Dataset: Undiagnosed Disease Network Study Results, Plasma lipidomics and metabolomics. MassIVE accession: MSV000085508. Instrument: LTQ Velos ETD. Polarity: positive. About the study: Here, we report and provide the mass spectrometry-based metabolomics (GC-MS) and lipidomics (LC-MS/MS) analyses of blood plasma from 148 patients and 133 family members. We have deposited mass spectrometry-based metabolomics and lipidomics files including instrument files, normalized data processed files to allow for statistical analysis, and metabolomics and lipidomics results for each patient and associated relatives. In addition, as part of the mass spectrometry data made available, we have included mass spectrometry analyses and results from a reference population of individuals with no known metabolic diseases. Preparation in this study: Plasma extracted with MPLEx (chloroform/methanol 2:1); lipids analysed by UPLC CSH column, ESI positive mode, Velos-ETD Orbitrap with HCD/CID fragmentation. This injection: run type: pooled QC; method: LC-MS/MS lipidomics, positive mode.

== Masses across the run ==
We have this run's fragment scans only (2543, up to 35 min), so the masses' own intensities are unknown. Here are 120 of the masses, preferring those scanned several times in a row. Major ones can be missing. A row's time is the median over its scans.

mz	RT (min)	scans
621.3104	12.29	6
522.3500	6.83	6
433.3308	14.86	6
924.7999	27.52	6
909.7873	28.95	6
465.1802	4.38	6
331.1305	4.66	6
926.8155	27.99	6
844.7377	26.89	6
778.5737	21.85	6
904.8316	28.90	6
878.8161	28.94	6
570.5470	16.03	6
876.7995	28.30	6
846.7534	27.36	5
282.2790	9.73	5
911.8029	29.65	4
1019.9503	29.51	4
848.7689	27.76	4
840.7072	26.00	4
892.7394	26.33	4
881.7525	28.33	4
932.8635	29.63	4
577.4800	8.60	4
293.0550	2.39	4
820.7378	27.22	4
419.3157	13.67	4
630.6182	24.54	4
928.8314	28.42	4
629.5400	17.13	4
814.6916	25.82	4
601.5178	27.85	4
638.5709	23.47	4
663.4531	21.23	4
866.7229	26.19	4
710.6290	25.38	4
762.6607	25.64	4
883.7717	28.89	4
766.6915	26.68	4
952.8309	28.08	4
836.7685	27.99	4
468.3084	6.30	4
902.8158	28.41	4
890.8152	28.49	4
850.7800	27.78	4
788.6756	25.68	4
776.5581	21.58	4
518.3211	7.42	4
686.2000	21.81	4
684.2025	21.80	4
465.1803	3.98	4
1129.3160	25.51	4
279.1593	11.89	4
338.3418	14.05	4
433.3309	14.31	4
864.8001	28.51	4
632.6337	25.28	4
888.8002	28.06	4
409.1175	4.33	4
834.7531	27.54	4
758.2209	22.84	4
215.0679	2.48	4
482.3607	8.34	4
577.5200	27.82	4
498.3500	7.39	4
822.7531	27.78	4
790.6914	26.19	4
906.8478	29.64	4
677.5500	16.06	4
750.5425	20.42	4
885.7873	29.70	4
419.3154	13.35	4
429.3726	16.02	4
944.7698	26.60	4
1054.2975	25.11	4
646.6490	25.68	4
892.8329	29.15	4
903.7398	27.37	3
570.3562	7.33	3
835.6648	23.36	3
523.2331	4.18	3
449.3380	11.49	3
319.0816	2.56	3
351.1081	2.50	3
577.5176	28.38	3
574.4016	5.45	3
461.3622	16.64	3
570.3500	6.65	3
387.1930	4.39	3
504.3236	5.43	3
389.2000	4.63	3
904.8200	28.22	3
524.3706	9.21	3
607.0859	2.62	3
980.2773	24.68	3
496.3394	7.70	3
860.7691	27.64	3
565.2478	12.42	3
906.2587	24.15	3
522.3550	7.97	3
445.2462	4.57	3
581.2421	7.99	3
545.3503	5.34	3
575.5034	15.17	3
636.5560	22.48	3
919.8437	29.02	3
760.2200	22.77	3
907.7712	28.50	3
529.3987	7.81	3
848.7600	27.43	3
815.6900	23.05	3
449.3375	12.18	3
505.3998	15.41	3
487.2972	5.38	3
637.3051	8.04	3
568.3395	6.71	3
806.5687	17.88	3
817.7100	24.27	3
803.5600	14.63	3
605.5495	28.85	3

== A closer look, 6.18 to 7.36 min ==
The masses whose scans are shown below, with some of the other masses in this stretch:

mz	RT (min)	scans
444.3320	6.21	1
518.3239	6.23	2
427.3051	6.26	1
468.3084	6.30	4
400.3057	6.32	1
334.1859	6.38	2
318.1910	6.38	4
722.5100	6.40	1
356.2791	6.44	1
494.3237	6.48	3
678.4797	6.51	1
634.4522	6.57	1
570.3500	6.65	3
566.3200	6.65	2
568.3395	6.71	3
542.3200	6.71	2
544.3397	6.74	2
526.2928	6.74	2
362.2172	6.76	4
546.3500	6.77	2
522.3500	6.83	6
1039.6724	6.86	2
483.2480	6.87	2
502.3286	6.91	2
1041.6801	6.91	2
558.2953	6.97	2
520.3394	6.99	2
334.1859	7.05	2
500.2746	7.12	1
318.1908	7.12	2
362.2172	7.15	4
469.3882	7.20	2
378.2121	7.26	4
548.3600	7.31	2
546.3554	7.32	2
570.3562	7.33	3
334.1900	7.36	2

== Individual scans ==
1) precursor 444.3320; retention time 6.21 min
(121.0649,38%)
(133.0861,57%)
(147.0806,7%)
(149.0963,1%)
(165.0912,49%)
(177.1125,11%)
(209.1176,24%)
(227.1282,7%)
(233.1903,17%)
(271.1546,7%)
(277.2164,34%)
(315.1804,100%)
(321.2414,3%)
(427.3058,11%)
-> Ion formula C24H46NO6+; adduct and structure open. Likely class: Benzene and substituted derivatives.
Fragment ions: 121.0649: C8H9O+; 147.0806: C10H11O+; 165.0912: C10H13O2+; 209.1176: C12H17O3+; 227.1282: C12H19O4+; 233.1903: C16H25O+; 271.1546: C14H23O5+; 315.1804: C16H27O6+; 427.3058: C24H43O6+ (NH3 lost)

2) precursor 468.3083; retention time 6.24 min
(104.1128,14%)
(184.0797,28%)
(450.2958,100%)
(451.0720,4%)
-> Ion formula C22H47NO7P+; adduct and structure open. This scan alone may not settle the call.

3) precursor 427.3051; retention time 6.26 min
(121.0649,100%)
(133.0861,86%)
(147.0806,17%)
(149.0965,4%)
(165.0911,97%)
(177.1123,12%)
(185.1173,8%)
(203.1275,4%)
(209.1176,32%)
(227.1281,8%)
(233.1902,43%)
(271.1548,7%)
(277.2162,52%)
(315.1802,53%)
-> [M+H]+ of C24H42O6; best candidate, uncertain: CC(C)(C)CC(C)(C)c1ccc(OCCOCCOCCOCCOCCO)cc1. Likely class: Benzene and substituted derivatives.
Fragment ions: 121.0649: C8H9O+; 147.0806: C10H11O+; 149.0965: C10H13O+; 165.0911: C10H13O2+; 185.1173: C10H17O3+; 203.1275: C10H19O4+; 209.1176: C12H17O3+; 227.1281: C12H19O4+; 233.1902: C16H25O+; 271.1548: C14H23O5+; 277.2162: C18H29O2+; 315.1802: C16H27O6+
Ranked candidates for C24H42O6 [M+H]+: CC(C)(C)CC(C)(C)c1ccc(OCCOCCOCCOCCOCCO)cc1, p=69%; CCCCCC(C)(C)c1ccc(OCCOCCOCCOCCOCCO)cc1, p=4%; not listed, p=27%

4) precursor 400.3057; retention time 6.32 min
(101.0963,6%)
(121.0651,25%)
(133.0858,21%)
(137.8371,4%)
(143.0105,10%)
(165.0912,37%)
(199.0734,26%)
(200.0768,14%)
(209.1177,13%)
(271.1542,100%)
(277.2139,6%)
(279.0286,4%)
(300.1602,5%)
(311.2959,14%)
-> [M+NH4]+ of C22H38O5, probably Triton X-45(n=4), CC(C)(C)CC(C)(C)c1ccc(OCCOCCOCCOCCO)cc1. Likely class: Benzene and substituted derivatives.
Fragment ions: 101.0963: C6H13O+; 121.0651: C8H9O+; 165.0912: C10H13O2+; 209.1177: C12H17O3+; 271.1542: C14H23O5+ (*c1ccc(OCCOCCOCCOCCO)cc1)
Ranked candidates for C22H38O5 [M+NH4]+: Triton X-45(n=4), CC(C)(C)CC(C)(C)c1ccc(OCCOCCOCCOCCO)cc1, p=70%; not listed, p=30%

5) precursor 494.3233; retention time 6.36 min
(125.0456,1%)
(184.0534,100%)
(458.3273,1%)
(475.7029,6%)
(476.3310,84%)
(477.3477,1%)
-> Tentative composition C24H49NO7P+. This scan alone may not settle the call.

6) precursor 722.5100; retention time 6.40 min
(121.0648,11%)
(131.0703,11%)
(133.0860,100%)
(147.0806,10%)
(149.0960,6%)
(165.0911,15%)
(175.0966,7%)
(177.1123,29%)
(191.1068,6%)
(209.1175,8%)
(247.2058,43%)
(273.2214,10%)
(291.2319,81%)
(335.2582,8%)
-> Candidate ion formulas, none certain: C41H73NO7P+ 0.68; C43H68N3O6+ 0.17. The first would be C41H72NO7P as [M+H]+. Assuming C41H73NO7P+: fragments: 335.2582 C21H35O3+, 291.2319 C19H31O2+, 273.2214 C19H29O+, 247.2058 C17H27O+, 209.1175 C12H17O3+, 191.1068 C12H15O2+, 175.0966 C8H15O4+, 165.0911 C10H13O2+, 149.0960 C10H13O+, 147.0806 C10H11O+, 131.0703 C6H11O3+, 121.0648 C8H9O+.

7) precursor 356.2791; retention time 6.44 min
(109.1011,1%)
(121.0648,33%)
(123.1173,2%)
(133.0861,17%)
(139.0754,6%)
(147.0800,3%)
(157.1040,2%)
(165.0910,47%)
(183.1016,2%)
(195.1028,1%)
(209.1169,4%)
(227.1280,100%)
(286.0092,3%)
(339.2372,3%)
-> Ion formula C20H38NO4+; adduct and structure open. Likely class: Benzene and substituted derivatives.
Fragment ions: 121.0648: C8H9O+; 139.0754: C8H11O2+; 165.0910: C10H13O2+; 227.1280: C12H19O4+

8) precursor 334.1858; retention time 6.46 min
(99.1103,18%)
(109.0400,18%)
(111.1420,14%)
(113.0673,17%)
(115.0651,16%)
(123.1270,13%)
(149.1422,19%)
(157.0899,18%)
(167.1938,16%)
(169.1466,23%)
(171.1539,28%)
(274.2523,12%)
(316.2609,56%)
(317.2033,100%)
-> Ion formula C15H28NO7+; adduct and structure open. This scan alone may not settle the call.

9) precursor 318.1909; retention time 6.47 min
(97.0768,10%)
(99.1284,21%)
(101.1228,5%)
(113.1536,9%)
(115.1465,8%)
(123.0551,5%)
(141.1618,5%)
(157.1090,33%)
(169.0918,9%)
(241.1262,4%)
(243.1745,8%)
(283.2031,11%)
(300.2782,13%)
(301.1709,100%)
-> Tentative composition C15H28NO6+. This scan alone may not settle the call. Much of the strong signal is not assigned to this ion.

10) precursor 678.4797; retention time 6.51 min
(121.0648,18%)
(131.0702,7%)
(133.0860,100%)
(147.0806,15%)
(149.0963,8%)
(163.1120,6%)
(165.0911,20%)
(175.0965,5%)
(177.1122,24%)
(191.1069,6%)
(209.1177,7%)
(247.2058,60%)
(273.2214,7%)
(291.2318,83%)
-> [M+NH4]+ of C35H64O11; a weak lead is CCCCCCCCCc1ccc(OCCOCCOCCOCCOCCOCCOCCOCCOCCOCCO)cc1 or something close to it. Likely class: Phenol ethers.
Fragment ions: 121.0648: C8H9O+; 131.0702: C6H11O3+; 133.0860: C6H13O3+; 147.0806: C10H11O+; 149.0963: C10H13O+; 163.1120: C11H15O+; 165.0911: C10H13O2+; 175.0965: C8H15O4+; 177.1122: C8H17O4+; 191.1069: C12H15O2+; 209.1177: C12H17O3+; 247.2058: C17H27O+; 273.2214: C19H29O+; 291.2318: C19H31O2+
Ranked candidates for C35H64O11 [M+NH4]+: CCCCCCCCCc1ccc(OCCOCCOCCOCCOCCOCCOCCOCCOCCOCCO)cc1, p=34%; CC(C)CC(C)CC(C)c1ccc(OCCOCCOCCOCCOCCOCCOCCOCCOCCOCCO)cc1, p=6%; CCC(C)CCC(CC)c1ccc(OCCOCCOCCOCCOCCOCCOCCOCCOCCOCCO)cc1, p=6%; CCCCCCC(C)(C)c1ccc(OCCOCCOCCOCCOCCOCCOCCOCCOCCOCCO)cc1, p=4%; CC(C)CCCCCCc1ccc(OCCOCCOCCOCCOCCOCCOCCOCCOCCOCCO)cc1, p=3%; not listed, p=47%

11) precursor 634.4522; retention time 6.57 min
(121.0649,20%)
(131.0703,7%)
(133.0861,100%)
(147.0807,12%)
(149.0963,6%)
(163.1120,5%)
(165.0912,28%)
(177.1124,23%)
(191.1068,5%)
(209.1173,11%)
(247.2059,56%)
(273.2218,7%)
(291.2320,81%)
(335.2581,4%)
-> [M+NH4]+ of C33H60O10; best candidate, uncertain: Nonoxynol-9, CCCCCCCCCc1ccc(OCCOCCOCCOCCOCCOCCOCCOCCOCCO)cc1. Likely class: Phenol ethers.
Fragment ions: 121.0649: C8H9O+; 131.0703: C6H11O3+; 133.0861: C6H13O3+; 147.0807: C10H11O+; 149.0963: C10H13O+; 163.1120: C11H15O+; 165.0912: C10H13O2+; 177.1124: C8H17O4+; 191.1068: C12H15O2+; 209.1173: C12H17O3+; 247.2059: C17H27O+; 273.2218: C19H29O+; 291.2320: C19H31O2+; 335.2581: C21H35O3+
Ranked candidates for C33H60O10 [M+NH4]+: Nonoxynol-9, CCCCCCCCCc1ccc(OCCOCCOCCOCCOCCOCCOCCOCCOCCO)cc1, p=52%; CCC(C)CCC(CC)c1ccc(OCCOCCOCCOCCOCCOCCOCCOCCOCCO)cc1, p=7%; CCC(C)CC(C)(CC)c1ccc(OCCOCCOCCOCCOCCOCCOCCOCCOCCO)cc1, p=6%; CCCCCCC(C)(C)c1ccc(OCCOCCOCCOCCOCCOCCOCCOCCOCCO)cc1, p=5%; not listed, p=30%

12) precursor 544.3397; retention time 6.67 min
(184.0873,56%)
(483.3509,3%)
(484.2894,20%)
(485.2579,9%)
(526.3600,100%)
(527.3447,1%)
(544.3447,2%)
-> Tentative composition C28H51NO7P+. This scan alone may not settle the call. Much of the strong signal is not assigned to this ion.

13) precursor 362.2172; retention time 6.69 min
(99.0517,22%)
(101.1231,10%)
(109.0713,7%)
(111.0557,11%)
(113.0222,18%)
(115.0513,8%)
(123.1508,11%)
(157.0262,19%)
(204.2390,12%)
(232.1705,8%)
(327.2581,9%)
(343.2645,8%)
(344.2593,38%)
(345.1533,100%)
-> Ion formula C17H32NO7+; adduct and structure open. This scan alone may not settle the call.

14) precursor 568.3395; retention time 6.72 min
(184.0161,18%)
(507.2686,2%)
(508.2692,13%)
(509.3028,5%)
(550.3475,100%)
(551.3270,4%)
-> Ion formula C30H51NO7P+; adduct and structure open. This scan alone may not settle the call. Much of the strong signal is not assigned to this ion.

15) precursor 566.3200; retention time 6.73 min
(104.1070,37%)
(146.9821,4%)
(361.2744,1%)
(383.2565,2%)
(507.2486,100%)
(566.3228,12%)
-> Probably LPC 20:4, C28H50NO7P, as [M+Na]+.
Fragment ions: 104.1070: C5H14NO+; 146.9821: C2H5NaO4P+; 507.2486: C25H41NaO7P+ (C3H9N lost); 566.3228: C28H50NNaO7P+ precursor

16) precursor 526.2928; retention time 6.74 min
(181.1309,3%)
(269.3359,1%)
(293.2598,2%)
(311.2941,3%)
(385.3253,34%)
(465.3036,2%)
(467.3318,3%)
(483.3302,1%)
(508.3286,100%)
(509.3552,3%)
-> Ion formula C27H45NO7P+; adduct and structure open. This scan alone may not settle the call.

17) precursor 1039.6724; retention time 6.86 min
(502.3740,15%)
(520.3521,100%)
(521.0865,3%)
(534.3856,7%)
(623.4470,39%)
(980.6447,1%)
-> Tentative composition C52H101N2O14P2+. This scan alone may not settle the call. Much of the strong signal is not assigned to this ion.

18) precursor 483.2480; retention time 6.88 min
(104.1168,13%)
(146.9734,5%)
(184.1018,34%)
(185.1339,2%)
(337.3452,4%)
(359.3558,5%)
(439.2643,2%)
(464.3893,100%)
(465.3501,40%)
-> Tentative composition C23H41NaO7P+. This ion alone may not settle the call. Much of the strong signal is not assigned to this ion.

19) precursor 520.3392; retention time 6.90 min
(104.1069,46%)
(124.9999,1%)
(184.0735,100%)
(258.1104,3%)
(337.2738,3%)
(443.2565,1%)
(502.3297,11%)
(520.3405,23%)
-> [M+H]+ of LPC 18:2, C26H50NO7P (rule-based lipid annotation). Double-bond position and branching are not determined.
Fragment ions: 104.1069: C5H14NO+; 184.0735: C5H15NO4P+; 502.3297: C26H49NO6P+ (H2O lost); 520.3405: C26H51NO7P+ precursor

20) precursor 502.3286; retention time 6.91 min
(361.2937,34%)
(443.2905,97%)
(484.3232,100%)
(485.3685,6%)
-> Tentative composition C26H49NO6P+. This scan alone may not settle the call.

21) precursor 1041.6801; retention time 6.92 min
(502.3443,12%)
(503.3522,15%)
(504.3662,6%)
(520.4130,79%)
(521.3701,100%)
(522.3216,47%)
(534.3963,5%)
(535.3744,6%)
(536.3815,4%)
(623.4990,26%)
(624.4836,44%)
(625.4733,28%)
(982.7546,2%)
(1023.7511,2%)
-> Tentative composition C52H101N2O14P2+. The selected precursor is its M+2 isotope peak.

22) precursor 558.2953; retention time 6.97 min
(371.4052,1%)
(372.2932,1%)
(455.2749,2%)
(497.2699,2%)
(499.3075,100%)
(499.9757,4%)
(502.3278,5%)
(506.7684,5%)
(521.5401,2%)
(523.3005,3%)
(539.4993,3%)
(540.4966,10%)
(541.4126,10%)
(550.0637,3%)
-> Elutes with scan 19, and the two masses fit one molecule, C26H50NO7P, as [M+H]+ there and [M+K]+ here. So this ion is probably C26H50KNO7P+.

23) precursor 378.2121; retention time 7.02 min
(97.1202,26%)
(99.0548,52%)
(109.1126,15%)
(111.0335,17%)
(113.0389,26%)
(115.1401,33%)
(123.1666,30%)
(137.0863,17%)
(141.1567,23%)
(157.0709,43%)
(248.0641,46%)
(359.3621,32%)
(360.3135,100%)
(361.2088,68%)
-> Fragments with one fitting formula: 113.0389 C9H5+, 99.0548 C4H7N2O+.

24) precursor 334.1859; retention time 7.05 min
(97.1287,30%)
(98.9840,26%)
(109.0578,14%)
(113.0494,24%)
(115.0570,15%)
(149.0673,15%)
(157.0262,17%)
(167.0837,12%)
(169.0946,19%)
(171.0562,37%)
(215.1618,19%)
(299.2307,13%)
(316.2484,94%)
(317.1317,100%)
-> Ion formula C15H28NO7+; adduct and structure open. This scan alone may not settle the call.

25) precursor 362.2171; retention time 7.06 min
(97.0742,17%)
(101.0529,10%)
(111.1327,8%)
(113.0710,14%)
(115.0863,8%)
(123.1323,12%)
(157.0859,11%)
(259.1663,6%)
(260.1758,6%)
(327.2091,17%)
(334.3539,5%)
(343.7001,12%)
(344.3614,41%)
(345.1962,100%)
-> Ion formula C17H32NO7+; adduct and structure open. This scan alone may not settle the call.

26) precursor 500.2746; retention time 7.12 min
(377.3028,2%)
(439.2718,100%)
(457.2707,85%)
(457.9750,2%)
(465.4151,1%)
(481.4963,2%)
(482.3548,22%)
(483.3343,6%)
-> Ion formula C23H44NNaO7P+; adduct and structure open. This scan alone may not settle the call.

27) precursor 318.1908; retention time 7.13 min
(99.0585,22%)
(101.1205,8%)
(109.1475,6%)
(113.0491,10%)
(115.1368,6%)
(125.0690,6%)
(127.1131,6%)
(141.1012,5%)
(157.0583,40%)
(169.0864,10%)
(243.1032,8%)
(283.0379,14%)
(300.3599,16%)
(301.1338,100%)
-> Ion formula C15H28NO6+; adduct and structure open. This scan alone may not settle the call. Much of the strong signal is not assigned to this ion.

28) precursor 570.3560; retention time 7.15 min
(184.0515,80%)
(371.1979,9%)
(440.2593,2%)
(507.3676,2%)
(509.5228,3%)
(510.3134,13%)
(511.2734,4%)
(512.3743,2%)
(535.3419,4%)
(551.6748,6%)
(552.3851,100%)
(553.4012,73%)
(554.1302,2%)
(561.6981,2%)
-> Tentative composition C30H53NO7P+. This scan alone may not settle the call. Much of the strong signal is not assigned to this ion.

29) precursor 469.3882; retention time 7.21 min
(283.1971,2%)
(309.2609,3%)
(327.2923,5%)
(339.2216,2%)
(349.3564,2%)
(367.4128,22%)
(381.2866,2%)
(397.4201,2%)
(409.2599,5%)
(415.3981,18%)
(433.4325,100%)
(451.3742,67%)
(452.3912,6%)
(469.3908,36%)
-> Tentative composition C28H53O5+. This scan alone may not settle the call. Much of the strong signal is not assigned to this ion.

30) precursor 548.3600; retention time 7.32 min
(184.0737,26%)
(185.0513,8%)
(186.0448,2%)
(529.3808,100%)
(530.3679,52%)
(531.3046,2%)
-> Tentative composition C28H53NO7P+. The selected precursor is its M+2 isotope peak.

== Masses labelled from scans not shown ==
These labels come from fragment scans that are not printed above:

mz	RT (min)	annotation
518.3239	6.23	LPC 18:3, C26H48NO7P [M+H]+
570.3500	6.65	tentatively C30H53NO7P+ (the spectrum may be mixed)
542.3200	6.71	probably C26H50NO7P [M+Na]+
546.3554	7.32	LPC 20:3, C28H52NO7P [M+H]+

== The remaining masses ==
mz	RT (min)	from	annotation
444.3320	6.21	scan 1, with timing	probably [M+NH4]+ of the molecule that gives 427.3051 (tentatively CC(C)(C)CC(C)(C)c1ccc(OCCOCCOCCOCCOCCO)cc1), usually a lab contaminant
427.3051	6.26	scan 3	tentatively CC(C)(C)CC(C)(C)c1ccc(OCCOCCOCCOCCOCCO)cc1, C24H42O6 [M+H]+, usually a lab contaminant
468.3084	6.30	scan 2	probably C22H47NO7P+
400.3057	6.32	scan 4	likely Triton X-45(n=4), C22H38O5 [M+NH4]+, usually a lab contaminant
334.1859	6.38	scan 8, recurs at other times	probably C15H28NO7+ (perhaps background, or a peak's tail)
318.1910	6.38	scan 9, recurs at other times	tentatively C15H28NO6+ (the spectrum may be mixed) (perhaps background, or a peak's tail)
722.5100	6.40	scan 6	unknown
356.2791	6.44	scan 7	C20H38NO4+
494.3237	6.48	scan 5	tentatively C24H49NO7P+
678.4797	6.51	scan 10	tentatively CCCCCCCCCc1ccc(OCCOCCOCCOCCOCCOCCOCCOCCOCCOCCO)cc1 or an isomer, C35H64O11 [M+NH4]+, usually a lab contaminant
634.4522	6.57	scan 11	tentatively Nonoxynol-9, C33H60O10 [M+NH4]+, usually a lab contaminant
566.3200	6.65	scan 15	likely LPC 20:4, C28H50NO7P [M+Na]+
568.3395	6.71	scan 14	probably C30H51NO7P+ (the spectrum may be mixed)
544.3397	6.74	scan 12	tentatively C28H51NO7P+ (the spectrum may be mixed)
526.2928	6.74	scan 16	probably C27H45NO7P+
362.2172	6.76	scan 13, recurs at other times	probably C17H32NO7+ (perhaps background, or a peak's tail)
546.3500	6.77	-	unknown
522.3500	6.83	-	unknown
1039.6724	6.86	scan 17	tentatively C52H101N2O14P2+ (the spectrum may be mixed)
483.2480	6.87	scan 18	tentatively C23H41NaO7P+ (the spectrum may be mixed)
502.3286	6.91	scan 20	tentatively C26H49NO6P+
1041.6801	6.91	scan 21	perhaps an isotope peak of C52H101N2O14P2+
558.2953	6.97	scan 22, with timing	probably [M+K]+ of the molecule that gives 520.3394 (LPC 18:2)
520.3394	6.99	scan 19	LPC 18:2, C26H50NO7P [M+H]+
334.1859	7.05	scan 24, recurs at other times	probably C15H28NO7+ (perhaps background, or a peak's tail)
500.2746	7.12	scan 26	probably C23H44NNaO7P+
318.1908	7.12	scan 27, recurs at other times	probably C15H28NO6+ (the spectrum may be mixed) (perhaps background, or a peak's tail)
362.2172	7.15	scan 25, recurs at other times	probably C17H32NO7+ (perhaps background, or a peak's tail)
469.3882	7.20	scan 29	tentatively C28H53O5+ (the spectrum may be mixed)
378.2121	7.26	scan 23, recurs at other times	unknown (perhaps background, or a peak's tail)
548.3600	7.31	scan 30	perhaps an isotope peak of C28H53NO7P+
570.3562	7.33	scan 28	tentatively C30H53NO7P+ (the spectrum may be mixed)
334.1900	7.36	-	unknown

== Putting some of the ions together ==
- At 6.26 min, 2 masses probably come from one molecule, tentatively CC(C)(C)CC(C)(C)c1ccc(OCCOCCOCCOCCOCCO)cc1 (C24H42O6), usually a lab contaminant: 427.3051 [M+H]+ and 444.3320 [M+NH4]+.
- At 6.99 min, 2 masses probably come from one molecule, LPC 18:2 (C26H50NO7P): 520.3394 [M+H]+ and 558.2953 [M+K]+.